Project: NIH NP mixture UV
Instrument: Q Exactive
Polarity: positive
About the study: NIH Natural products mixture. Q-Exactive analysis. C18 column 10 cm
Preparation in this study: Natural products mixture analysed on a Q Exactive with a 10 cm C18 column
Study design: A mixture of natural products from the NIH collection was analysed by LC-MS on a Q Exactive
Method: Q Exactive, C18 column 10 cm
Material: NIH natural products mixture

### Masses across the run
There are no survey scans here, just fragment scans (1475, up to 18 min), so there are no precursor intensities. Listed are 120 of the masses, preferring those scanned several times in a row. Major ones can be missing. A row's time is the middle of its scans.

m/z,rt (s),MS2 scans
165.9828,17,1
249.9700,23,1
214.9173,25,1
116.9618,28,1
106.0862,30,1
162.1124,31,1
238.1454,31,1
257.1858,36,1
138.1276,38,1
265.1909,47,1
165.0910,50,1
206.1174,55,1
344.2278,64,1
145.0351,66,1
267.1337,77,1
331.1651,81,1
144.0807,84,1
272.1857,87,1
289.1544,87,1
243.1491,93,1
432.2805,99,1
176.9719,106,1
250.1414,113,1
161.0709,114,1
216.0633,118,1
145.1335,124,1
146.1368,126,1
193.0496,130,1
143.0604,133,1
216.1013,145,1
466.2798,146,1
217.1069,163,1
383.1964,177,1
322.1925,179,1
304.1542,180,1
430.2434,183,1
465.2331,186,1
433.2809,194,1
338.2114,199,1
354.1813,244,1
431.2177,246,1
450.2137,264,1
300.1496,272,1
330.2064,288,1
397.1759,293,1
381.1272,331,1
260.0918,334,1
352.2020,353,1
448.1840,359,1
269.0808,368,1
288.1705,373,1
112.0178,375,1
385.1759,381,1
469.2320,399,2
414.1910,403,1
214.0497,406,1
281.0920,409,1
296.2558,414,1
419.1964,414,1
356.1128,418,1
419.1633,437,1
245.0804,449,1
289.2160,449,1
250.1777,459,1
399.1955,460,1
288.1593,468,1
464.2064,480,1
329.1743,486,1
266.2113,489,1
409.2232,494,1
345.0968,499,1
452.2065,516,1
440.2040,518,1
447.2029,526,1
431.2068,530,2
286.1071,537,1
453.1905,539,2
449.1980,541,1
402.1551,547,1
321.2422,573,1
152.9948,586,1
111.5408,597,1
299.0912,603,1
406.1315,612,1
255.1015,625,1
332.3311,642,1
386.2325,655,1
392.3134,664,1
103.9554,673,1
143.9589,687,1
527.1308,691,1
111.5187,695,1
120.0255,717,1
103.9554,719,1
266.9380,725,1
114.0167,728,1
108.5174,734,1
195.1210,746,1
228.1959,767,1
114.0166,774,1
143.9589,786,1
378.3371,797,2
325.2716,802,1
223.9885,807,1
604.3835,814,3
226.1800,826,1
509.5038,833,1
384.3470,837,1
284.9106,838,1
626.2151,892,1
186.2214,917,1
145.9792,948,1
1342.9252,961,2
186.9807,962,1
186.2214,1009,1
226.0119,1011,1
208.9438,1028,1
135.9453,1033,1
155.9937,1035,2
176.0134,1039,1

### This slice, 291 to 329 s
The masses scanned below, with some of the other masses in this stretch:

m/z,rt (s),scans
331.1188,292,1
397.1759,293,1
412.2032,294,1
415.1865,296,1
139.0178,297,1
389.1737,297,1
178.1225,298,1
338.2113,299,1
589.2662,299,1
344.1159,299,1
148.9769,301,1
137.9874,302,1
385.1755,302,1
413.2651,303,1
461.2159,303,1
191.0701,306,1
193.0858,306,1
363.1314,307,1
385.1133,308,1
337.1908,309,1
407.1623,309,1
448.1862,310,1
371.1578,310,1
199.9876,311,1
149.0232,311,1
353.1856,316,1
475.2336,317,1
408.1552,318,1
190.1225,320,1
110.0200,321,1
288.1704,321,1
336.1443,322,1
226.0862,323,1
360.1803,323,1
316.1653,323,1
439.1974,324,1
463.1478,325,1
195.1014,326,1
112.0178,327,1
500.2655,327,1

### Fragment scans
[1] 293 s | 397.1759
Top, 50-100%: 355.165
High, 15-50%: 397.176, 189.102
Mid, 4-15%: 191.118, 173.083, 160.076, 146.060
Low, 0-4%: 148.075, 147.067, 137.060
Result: Likely formula C22H24N2O5 ([M+H]+, ion C22H25N2O5+).
Annotated peaks:
- 146.060 C9H8NO+
- 160.076 C10H10NO+
- 189.102 C11H13N2O+
- 191.118 C11H15N2O+
- 355.165 C20H23N2O4+ (C2H2O lost)
- 397.176 C22H25N2O5+ precursor
Structure candidates for C22H24N2O5 [M+H]+, most likely first:
- COc1cc(C=O)ccc1OCC(=O)N1CCN(c2ccc(C(C)=O)cc2)CC1 10%
- 11-Demethoxy-12-hydroxy-3-epi-myrtoidine, CC(=O)N1c2c(O)cccc2C23CCN(C)C2CC2C4=C(COC4=O)OCC2C13 8%
- CCOc1ccc(N(CCC#N)C(=O)COc2ccc(C(C)=O)cc2OC)cc1 4%
- something else 78%

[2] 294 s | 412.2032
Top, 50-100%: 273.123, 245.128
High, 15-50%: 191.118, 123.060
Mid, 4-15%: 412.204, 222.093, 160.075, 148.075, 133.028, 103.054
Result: [M+H]+ of C23H26FN3O3; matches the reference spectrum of O=C(CCC(=O)N1CC2CC(C1)c1cccc(=O)n1C2)NCCc1ccccc1F.
Annotated peaks:
- 103.054 C8H7+
- 123.060 C8H8F+ (piece *CCc1ccccc1F)
- 148.075 C9H10NO+
- 160.075 C10H10NO+
- 191.118 C11H15N2O+ (piece *N1CC2CC(C1)c1cccc(=O)n1C2)
- 222.093 C12H13FNO2+ (piece *C(=O)CCC(=O)NCCc1ccccc1F)
- 245.128 C14H17N2O2+ (piece *CCC(=O)N1CC2CC(C1)c1cccc(=O)n1C2)
- 273.123 C15H17N2O3+ (piece *C(=O)CCC(=O)N1CC2CC(C1)c1cccc(=O)n1C2)
- 412.204 C23H27FN3O3+ precursor

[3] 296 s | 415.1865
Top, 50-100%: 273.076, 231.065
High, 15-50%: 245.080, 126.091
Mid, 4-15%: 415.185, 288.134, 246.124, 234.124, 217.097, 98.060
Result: Likely formula C22H26N2O6 ([M+H]+, ion C22H27N2O6+). Likely class: Coumarins and derivatives.
Annotated peaks:
- 98.060 C5H8NO+
- 126.091 C7H12NO+
- 217.097 C12H13N2O2+
- 231.065 C13H11O4+
- 245.080 C14H13O4+
- 273.076 C15H13O5+
- 415.185 C22H27N2O6+ precursor

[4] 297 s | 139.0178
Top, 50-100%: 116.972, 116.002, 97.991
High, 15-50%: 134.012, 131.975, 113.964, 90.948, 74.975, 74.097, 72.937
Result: Reads as inorganic or metal-containing ion.

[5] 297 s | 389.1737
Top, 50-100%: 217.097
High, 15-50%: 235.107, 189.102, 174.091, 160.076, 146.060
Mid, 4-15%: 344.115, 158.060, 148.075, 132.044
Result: Best ion formula, uncertain: C20H26ClN4O2+.
Annotated peaks:
- 132.044 C8H6NO+
- 146.060 C9H8NO+
- 148.075 C9H10NO+
- 158.060 C10H8NO+
- 160.076 C10H10NO+
- 174.091 C11H12NO+
- 189.102 C11H13N2O+
- 217.097 C12H13N2O2+
- 344.115 C18H19ClN3O2+ (C2H7N lost)

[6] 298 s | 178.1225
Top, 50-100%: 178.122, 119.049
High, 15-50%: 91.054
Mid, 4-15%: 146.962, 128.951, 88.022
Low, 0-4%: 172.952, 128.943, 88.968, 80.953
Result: Composition C11H16NO+; not identified further.
Annotated peaks:
- 91.054 C7H7+ (C4H9NO lost)
- 119.049 C8H7O+ (C3H9N lost)
- 178.122 C11H16NO+ precursor

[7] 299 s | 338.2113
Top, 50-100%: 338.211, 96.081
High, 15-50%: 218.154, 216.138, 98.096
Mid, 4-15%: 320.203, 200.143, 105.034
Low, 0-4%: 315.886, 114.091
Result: [M+H]+ of lobeline (C22H27NO2); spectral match. CN1C(CC(=O)c2ccccc2)CCCC1CC(O)c1ccccc1. Compound class: Organic oxygen compounds / Organooxygen compounds.
Annotated peaks:
- 96.081 C6H10N+
- 98.096 C6H12N+
- 105.034 C7H5O+ benzoyl
- 114.091 C6H12NO+
- 200.143 C14H18N+
- 216.138 C14H18NO+
- 218.154 C14H20NO+
- 338.211 C22H28NO2+ precursor

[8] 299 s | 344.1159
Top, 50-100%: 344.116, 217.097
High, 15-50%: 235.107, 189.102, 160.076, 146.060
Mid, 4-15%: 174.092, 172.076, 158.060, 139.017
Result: Tentatively O=C(Nc1ccc(Cl)cc1)N1CC2CC(C1)c1cccc(=O)n1C2 or a related isomer (C18H18ClN3O2, [M+H]+). Likely class: Lupin alkaloids.
Annotated peaks:
- 146.060 C9H8NO+
- 158.060 C10H8NO+
- 160.076 C10H10NO+
- 172.076 C11H10NO+
- 174.092 C11H12NO+
- 189.102 C11H13N2O+
- 217.097 C12H13N2O2+
- 344.116 C18H19ClN3O2+ precursor
Structure candidates for C18H18ClN3O2 [M+H]+, most likely first:
- O=C(Nc1ccc(Cl)cc1)N1CC2CC(C1)c1cccc(=O)n1C2 20%
- O=C(Nc1cccc(Cl)c1)N1CC2CC(C1)c1cccc(=O)n1C2 11%
- O=C(Nc1ccccc1Cl)N1CC2CC(C1)c1cccc(=O)n1C2 4%
- something else 65%

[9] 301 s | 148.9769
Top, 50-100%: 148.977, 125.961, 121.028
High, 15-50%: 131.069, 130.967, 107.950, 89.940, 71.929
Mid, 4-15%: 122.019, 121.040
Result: Likely iron adduct ion: FeC2H7NO3+.

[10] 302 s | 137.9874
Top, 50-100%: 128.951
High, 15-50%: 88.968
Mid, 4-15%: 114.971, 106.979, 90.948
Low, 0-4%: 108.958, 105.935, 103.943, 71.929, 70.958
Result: Reads as inorganic or metal-containing ion.

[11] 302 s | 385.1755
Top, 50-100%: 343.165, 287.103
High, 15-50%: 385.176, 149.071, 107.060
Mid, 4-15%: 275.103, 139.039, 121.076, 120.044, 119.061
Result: Likely formula C21H24N2O5 ([M+H]+, ion C21H25N2O5+).
Annotated peaks:
- 107.060 C6H7N2+
- 119.061 C7H7N2+
- 120.044 C7H6NO+
- 121.076 C7H9N2+
- 139.039 C7H7O3+
- 149.071 C8H9N2O+
- 275.103 C14H15N2O4+
- 287.103 C15H15N2O4+ (C6H10O lost)
- 343.165 C19H23N2O4+ (C2H2O lost)
- 385.176 C21H25N2O5+ precursor

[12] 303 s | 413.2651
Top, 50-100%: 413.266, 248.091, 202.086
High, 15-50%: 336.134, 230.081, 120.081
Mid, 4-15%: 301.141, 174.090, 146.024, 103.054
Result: No confident match or formula.

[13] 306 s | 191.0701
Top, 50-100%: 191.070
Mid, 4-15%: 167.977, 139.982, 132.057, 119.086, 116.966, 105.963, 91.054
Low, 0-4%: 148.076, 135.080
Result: Composition C11H11O3+; not identified further.

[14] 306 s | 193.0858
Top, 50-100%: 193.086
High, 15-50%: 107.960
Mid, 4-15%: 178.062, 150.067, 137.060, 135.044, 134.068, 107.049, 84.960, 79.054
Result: Likely formula C11H12O3 ([M+H]+, ion C11H13O3+).
Annotated peaks:
- 79.054 C6H7+
- 107.049 C7H7O+ (C4H6O2 lost)
- 135.044 C8H7O2+ (C3H6O lost)
- 137.060 C8H9O2+ (C3H4O lost)
- 150.067 C9H10O2+•
- 178.062 C10H10O3+•
- 193.086 C11H13O3+ precursor
Structure candidates for C11H12O3 [M+H]+, most likely first:
- Piperonyl acetone, CC(=O)CCc1ccc2c(c1)OCO2 17%
- Helional, CC(C=O)Cc1ccc2c(c1)OCO2 6%
- 1,4-bis(ethenoxy)-2-methoxybenzene, C=COc1ccc(OC=C)c(OC)c1 3%
- something else 74%

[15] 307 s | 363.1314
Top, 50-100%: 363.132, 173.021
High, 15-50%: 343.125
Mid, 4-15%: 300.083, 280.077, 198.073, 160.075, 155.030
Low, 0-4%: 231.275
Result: [M+H]+ of C19H17F3N2O2; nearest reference O=C(c1cccc(C(F)(F)F)c1)N1CC2CC(C1)c1cccc(=O)n1C2, or a close isomer.
Annotated peaks:
- 160.075 C10H10NO+
- 300.083 C17H12F2NO2+ (C2H6FN lost)
- 343.125 C19H17F2N2O2+ (HF lost)
- 363.132 C19H18F3N2O2+ precursor

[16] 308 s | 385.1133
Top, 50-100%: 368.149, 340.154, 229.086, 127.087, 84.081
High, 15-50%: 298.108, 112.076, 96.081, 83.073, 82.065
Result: Elutes with scan 15, and the two masses fit one molecule, C19H17F3N2O2, as [M+H]+ there and [M+Na]+ here. That would make the ion C19H17F3N2NaO2+.
Annotated peaks:
- 82.065 C5H8N+
- 84.081 C5H10N+
- 96.081 C6H10N+
- 112.076 C6H10NO+
- 127.087 C6H11N2O+
- 229.086 C15H12NNa+•

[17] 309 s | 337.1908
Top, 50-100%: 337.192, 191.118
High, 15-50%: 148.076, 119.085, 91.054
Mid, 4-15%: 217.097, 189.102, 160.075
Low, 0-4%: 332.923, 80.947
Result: Composition C21H25N2O2+; not identified further. Likely class: Lupin alkaloids.
Annotated peaks:
- 91.054 C7H7+
- 119.085 C9H11+
- 148.076 C9H10NO+
- 160.075 C10H10NO+
- 189.102 C11H13N2O+
- 191.118 C11H15N2O+
- 217.097 C12H13N2O2+
- 337.192 C21H25N2O2+ precursor

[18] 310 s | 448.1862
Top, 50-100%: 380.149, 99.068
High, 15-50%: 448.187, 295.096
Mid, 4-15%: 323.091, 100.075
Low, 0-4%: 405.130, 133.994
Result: Tentatively COc1ccc(-c2cc(=O)oc3c(C)c(OCC(=O)NCCCn4ccnc4)ccc23)cc1 (C25H25N3O5, [M+H]+). Likely class: Neoflavonoids.
Annotated peaks:
- 100.075 C5H10NO+
- 295.096 C18H15O4+
- 323.091 C19H15O5+
- 380.149 C22H22NO5+ (C3H4N2 lost)
- 448.187 C25H26N3O5+ precursor
Structure candidates for C25H25N3O5 [M+H]+, most likely first:
- COc1ccc(-c2cc(=O)oc3c(C)c(OCC(=O)NCCCn4ccnc4)ccc23)cc1 55%
- something else 45%

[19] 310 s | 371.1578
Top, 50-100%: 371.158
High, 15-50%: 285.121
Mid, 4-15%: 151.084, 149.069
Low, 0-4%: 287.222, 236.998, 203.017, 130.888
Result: Likely formula C18H24N2O5 ([M+Na]+, ion C18H24N2NaO5+).
Annotated peaks:
- 149.069 C6H10N2NaO+
- 151.084 C6H12N2NaO+
- 285.121 C14H18N2NaO3+ (C4H6O2 lost)
- 371.158 C18H24N2NaO5+ precursor

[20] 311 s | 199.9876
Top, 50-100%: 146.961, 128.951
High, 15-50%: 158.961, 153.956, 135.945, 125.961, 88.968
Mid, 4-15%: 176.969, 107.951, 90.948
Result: Reads as inorganic or metal-containing ion.

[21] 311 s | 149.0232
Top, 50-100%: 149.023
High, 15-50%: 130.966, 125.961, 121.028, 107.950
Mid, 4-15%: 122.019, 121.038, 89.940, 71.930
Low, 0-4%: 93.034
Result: Reads as inorganic or metal-containing ion.

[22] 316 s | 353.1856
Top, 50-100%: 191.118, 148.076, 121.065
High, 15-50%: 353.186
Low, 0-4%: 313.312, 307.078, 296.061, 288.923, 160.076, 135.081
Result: C21H24N2O3, [M+H]+, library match (level 2). SMILES COc1ccc(CCC(=O)N2CC3CC(C2)c2cccc(=O)n2C3)cc1. (Lupin alkaloids).
Annotated peaks:
- 121.065 C8H9O+ methoxybenzyl
- 135.081 C9H11O+ (piece *CCc1ccc(OC)cc1)
- 148.076 C9H10NO+
- 160.076 C10H10NO+
- 191.118 C11H15N2O+ (piece *N1CC2CC(C1)c1cccc(=O)n1C2)
- 353.186 C21H25N2O3+ precursor

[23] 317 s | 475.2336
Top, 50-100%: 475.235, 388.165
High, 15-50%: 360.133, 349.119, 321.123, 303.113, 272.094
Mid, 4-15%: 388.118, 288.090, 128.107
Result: Level 3: C27H30N4O4 | [M+H]+ | COc1ccc(-c2nc(C(=O)NCCCN3CCOCC3)cc3c2[nH]c2ccccc23)cc1OC or isomer. Class: Harmala alkaloids.
Annotated peaks:
- 128.107 C7H14NO+
- 272.094 C18H12N2O+•
- 303.113 C19H15N2O2+
- 321.123 C19H17N2O3+
- 349.119 C20H17N2O4+
- 388.165 C23H22N3O3+ (C4H9NO lost)
- 475.235 C27H31N4O4+ precursor

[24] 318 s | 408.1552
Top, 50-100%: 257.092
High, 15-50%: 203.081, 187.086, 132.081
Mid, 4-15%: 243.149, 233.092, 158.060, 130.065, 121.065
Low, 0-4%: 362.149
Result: [M+H]+ of C22H21N3O5, probably O=C(CCN1C(=O)C2Cc3ccccc3CN2C1=O)NC(C(=O)O)c1ccccc1. Likely class: Carboxylic acids and derivatives.
Annotated peaks:
- 121.065 C8H9O+
- 130.065 C9H8N+
- 132.081 C9H10N+
- 158.060 C10H8NO+
- 187.086 C11H11N2O+
- 203.081 C11H11N2O2+ (piece *N1C(=O)C2Cc3ccccc3CN2C1=O)
- 233.092 C12H13N2O3+
- 257.092 C14H13N2O3+ (piece *C(=O)CCN1C(=O)C2Cc3ccccc3CN2C1=O)
Structure candidates for C22H21N3O5 [M+H]+, most likely first:
- O=C(CCN1C(=O)C2Cc3ccccc3CN2C1=O)NC(C(=O)O)c1ccccc1 75%
- O=C(CC1N=C(O)C2Cc3ccccc3CN2C1=O)NC(C(=O)O)c1ccccc1 (in silico) 3%
- something else 22%

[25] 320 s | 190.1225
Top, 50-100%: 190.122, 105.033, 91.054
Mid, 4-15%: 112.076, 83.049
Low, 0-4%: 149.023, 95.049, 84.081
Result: Composition C12H16NO+; not identified further. Likely class: Benzene and substituted derivatives.
Annotated peaks:
- 83.049 C5H7O+
- 91.054 C7H7+ (C5H9NO lost)
- 105.033 C7H5O+ (C5H11N lost)
- 112.076 C6H10NO+ (C6H6 lost)
- 190.122 C12H16NO+ precursor

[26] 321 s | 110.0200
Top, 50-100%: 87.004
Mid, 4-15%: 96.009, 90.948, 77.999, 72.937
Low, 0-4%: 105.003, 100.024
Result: Reads as inorganic or metal-containing ion.

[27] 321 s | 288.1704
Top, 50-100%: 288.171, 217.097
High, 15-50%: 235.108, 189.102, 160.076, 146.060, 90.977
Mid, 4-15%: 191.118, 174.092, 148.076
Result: Composition C16H22N3O2+; not identified further. Likely class: Lupin alkaloids.
Annotated peaks:
- 146.060 C9H8NO+
- 148.076 C9H10NO+
- 160.076 C10H10NO+
- 174.092 C11H12NO+
- 189.102 C11H13N2O+ (C5H9NO lost)
- 191.118 C11H15N2O+ (C5H7NO lost)
- 217.097 C12H13N2O2+ (C4H9N lost)
- 288.171 C16H22N3O2+ precursor

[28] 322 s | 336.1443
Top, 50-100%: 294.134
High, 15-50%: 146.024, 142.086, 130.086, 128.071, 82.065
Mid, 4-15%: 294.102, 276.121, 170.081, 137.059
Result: Best ion formula, uncertain: C17H22NO6+.
Annotated peaks:
- 82.065 C5H8N+
- 128.071 C6H10NO2+
- 130.086 C6H12NO2+
- 137.059 C8H9O2+
- 142.086 C7H12NO2+
- 170.081 C8H12NO3+
- 294.134 C15H20NO5+ (C2H2O lost)

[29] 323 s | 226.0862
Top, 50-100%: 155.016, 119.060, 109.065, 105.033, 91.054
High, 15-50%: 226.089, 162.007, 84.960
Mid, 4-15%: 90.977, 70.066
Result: Unknown.

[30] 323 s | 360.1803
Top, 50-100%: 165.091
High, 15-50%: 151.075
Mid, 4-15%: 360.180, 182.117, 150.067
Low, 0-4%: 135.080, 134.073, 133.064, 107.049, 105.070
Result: Level 2: N-(3,4-Dimethoxyphenethyl)-2-(3,4-dimethoxyphenyl)acetamide | C20H25NO5 | [M+H]+ | C(Cc1ccc(OC)c(OC)c1)NC(=O)Cc1ccc(OC)c(OC)c1. Belongs to Benzenoids / Benzene and substituted derivatives.
Annotated peaks:
- 105.070 C8H9+
- 107.049 C7H7O+ hydroxybenzyl
- 133.064 C9H9O+
- 135.080 C9H11O+
- 150.067 C9H10O2+•
- 151.075 C9H11O2+ (piece *Cc1ccc(OC)c(OC)c1)
- 165.091 C10H13O2+ (piece *CCc1ccc(OC)c(OC)c1)
- 182.117 C10H16NO2+ (piece *NCCc1ccc(OC)c(OC)c1)
- 360.180 C20H26NO5+ precursor

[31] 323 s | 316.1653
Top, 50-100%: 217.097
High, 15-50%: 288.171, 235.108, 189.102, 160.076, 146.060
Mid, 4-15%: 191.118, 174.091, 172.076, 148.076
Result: Tentatively CC(C)C(NC(=O)N1CC2CC(C1)c1cccc(=O)n1C2)C(=O)O or a related isomer (C17H23N3O4, [M+H-H2O]+). Likely class: Lupin alkaloids.
Annotated peaks:
- 146.060 C9H8NO+
- 148.076 C9H10NO+
- 160.076 C10H10NO+
- 172.076 C11H10NO+
- 174.091 C11H12NO+
- 189.102 C11H13N2O+
- 191.118 C11H15N2O+
- 217.097 C12H13N2O2+ (C5H9NO lost)
- 235.108 C12H15N2O3+ (C5H7N lost)
- 288.171 C16H22N3O2+ (CO lost)
Structure candidates for C17H23N3O4 [M+H-H2O]+, most likely first:
- CC(C)C(NC(=O)N1CC2CC(C1)c1cccc(=O)n1C2)C(=O)O 46%
- something else 54%

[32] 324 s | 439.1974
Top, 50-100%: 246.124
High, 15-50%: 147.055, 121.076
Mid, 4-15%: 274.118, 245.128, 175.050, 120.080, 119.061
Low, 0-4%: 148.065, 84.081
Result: C23H26N4O5, [M+H]+: CC(C)C(NC(=O)N1CC(=O)Nc2ccccc21)C(=O)NC(Cc1ccccc1)C(=O)O or an isomer (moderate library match). Belongs to Carboxylic acids and derivatives.
Annotated peaks:
- 119.061 C7H7N2+
- 120.080 C8H10N+
- 121.076 C7H9N2+
- 147.055 C8H7N2O+
- 175.050 C9H7N2O2+
- 245.128 C14H17N2O2+
- 246.124 C13H16N3O2+

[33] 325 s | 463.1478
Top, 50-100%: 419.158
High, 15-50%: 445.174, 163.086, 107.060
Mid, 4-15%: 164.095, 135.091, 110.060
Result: Precursor loses CO2 to 419.158. Ranked ion formulas (unconfirmed): C18H28N2O10P+, score 0.43; C23H24N2NaO7+, score 0.11.

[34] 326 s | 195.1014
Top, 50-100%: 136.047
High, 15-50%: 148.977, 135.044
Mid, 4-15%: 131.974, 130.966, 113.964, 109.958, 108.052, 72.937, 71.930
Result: Best ion formula, uncertain: C11H15O3+. This spectrum alone may not be enough to confirm it.

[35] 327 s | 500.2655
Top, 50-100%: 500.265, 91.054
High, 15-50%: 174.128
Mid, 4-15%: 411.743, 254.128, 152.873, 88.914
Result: Tentatively CC(C(=O)NC1CCN(Cc2ccccc2)CC1)N1C(=O)N2CCc3c([nH]c4ccccc34)C2(C)C1=O or a related isomer (C29H33N5O3, [M+H]+).
Annotated peaks:
- 91.054 C7H7+
- 174.128 C12H16N+
- 254.128 C15H16N3O+
- 500.265 C29H34N5O3+ precursor

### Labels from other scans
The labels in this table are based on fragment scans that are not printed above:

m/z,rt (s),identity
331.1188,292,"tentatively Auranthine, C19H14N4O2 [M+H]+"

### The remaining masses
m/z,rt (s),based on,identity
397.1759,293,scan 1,probably C22H24N2O5 [M+H]+
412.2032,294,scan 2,"putatively O=C(CCC(=O)N1CC2CC(C1)c1cccc(=O)n1C2)NCCc1ccccc1F, C23H26FN3O3 [M+H]+"
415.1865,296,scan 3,probably C22H26N2O6 [M+H]+
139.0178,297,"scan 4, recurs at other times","probably an inorganic or metal-containing ion (perhaps background, or a peak's tail)"
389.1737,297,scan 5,tentatively C20H26ClN4O2+
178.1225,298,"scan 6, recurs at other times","C11H16NO+ (perhaps background, or a peak's tail)"
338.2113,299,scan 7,"putatively lobeline, C22H27NO2 [M+H]+"
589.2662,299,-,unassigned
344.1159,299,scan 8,"tentatively O=C(Nc1ccc(Cl)cc1)N1CC2CC(C1)c1cccc(=O)n1C2 or an isomer, C18H18ClN3O2 [M+H]+"
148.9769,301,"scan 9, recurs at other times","probably an iron adduct ion (perhaps background, or a peak's tail)"
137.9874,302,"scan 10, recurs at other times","probably an inorganic or metal-containing ion (perhaps background, or a peak's tail)"
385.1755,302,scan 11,probably C21H24N2O5 [M+H]+
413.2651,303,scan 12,unassigned
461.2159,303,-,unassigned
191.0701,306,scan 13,probably C11H11O3+
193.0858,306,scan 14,probably C11H12O3 [M+H]+
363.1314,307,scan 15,"tentatively O=C(c1cccc(C(F)(F)F)c1)N1CC2CC(C1)c1cccc(=O)n1C2 or an isomer, C19H17F3N2O2 [M+H]+"
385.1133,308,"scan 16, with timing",probably [M+Na]+ of the molecule that gives 363.1314 (C19H17F3N2O2)
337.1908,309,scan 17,C21H25N2O2+
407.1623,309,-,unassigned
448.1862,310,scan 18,"tentatively COc1ccc(-c2cc(=O)oc3c(C)c(OCC(=O)NCCCn4ccnc4)ccc23)cc1, C25H25N3O5 [M+H]+"
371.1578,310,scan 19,probably C18H24N2O5 [M+Na]+
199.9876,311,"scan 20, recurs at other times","probably an inorganic or metal-containing ion (perhaps background, or a peak's tail)"
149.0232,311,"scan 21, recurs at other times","probably an inorganic or metal-containing ion (perhaps background, or a peak's tail)"
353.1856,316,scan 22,"putatively COc1ccc(CCC(=O)N2CC3CC(C2)c2cccc(=O)n2C3)cc1, C21H24N2O3 [M+H]+"
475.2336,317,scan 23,"tentatively COc1ccc(-c2nc(C(=O)NCCCN3CCOCC3)cc3c2[nH]c2ccccc23)cc1OC or an isomer, C27H30N4O4 [M+H]+"
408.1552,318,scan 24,"likely O=C(CCN1C(=O)C2Cc3ccccc3CN2C1=O)NC(C(=O)O)c1ccccc1, C22H21N3O5 [M+H]+"
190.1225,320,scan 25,C12H16NO+
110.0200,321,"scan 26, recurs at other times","probably an inorganic or metal-containing ion (perhaps background, or a peak's tail)"
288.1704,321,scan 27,C16H22N3O2+
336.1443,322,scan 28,tentatively C17H22NO6+
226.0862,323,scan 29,unassigned
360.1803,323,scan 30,"putatively N-(3,4-Dimethoxyphenethyl)-2-(3,4-dimethoxyphenyl)acetamide, C20H25NO5 [M+H]+"
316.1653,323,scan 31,"tentatively CC(C)C(NC(=O)N1CC2CC(C1)c1cccc(=O)n1C2)C(=O)O or an isomer, C17H23N3O4 [M+H-H2O]+"
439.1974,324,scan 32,"tentatively CC(C)C(NC(=O)N1CC(=O)Nc2ccccc21)C(=O)NC(Cc1ccccc1)C(=O)O or an isomer, C23H26N4O5 [M+H]+"
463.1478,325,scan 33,unassigned
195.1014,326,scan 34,tentatively C11H15O3+
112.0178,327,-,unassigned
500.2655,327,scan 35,"tentatively CC(C(=O)NC1CCN(Cc2ccccc2)CC1)N1C(=O)N2CCc3c([nH]c4ccccc34)C2(C)C1=O or an isomer, C29H33N5O3 [M+H]+"

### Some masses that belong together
- At 307 s, 2 masses probably come from one molecule, tentatively O=C(c1cccc(C(F)(F)F)c1)N1CC2CC(C1)c1cccc(=O)n1C2 or an isomer (C19H17F3N2O2): 363.1314 [M+H]+ and 385.1133 [M+Na]+.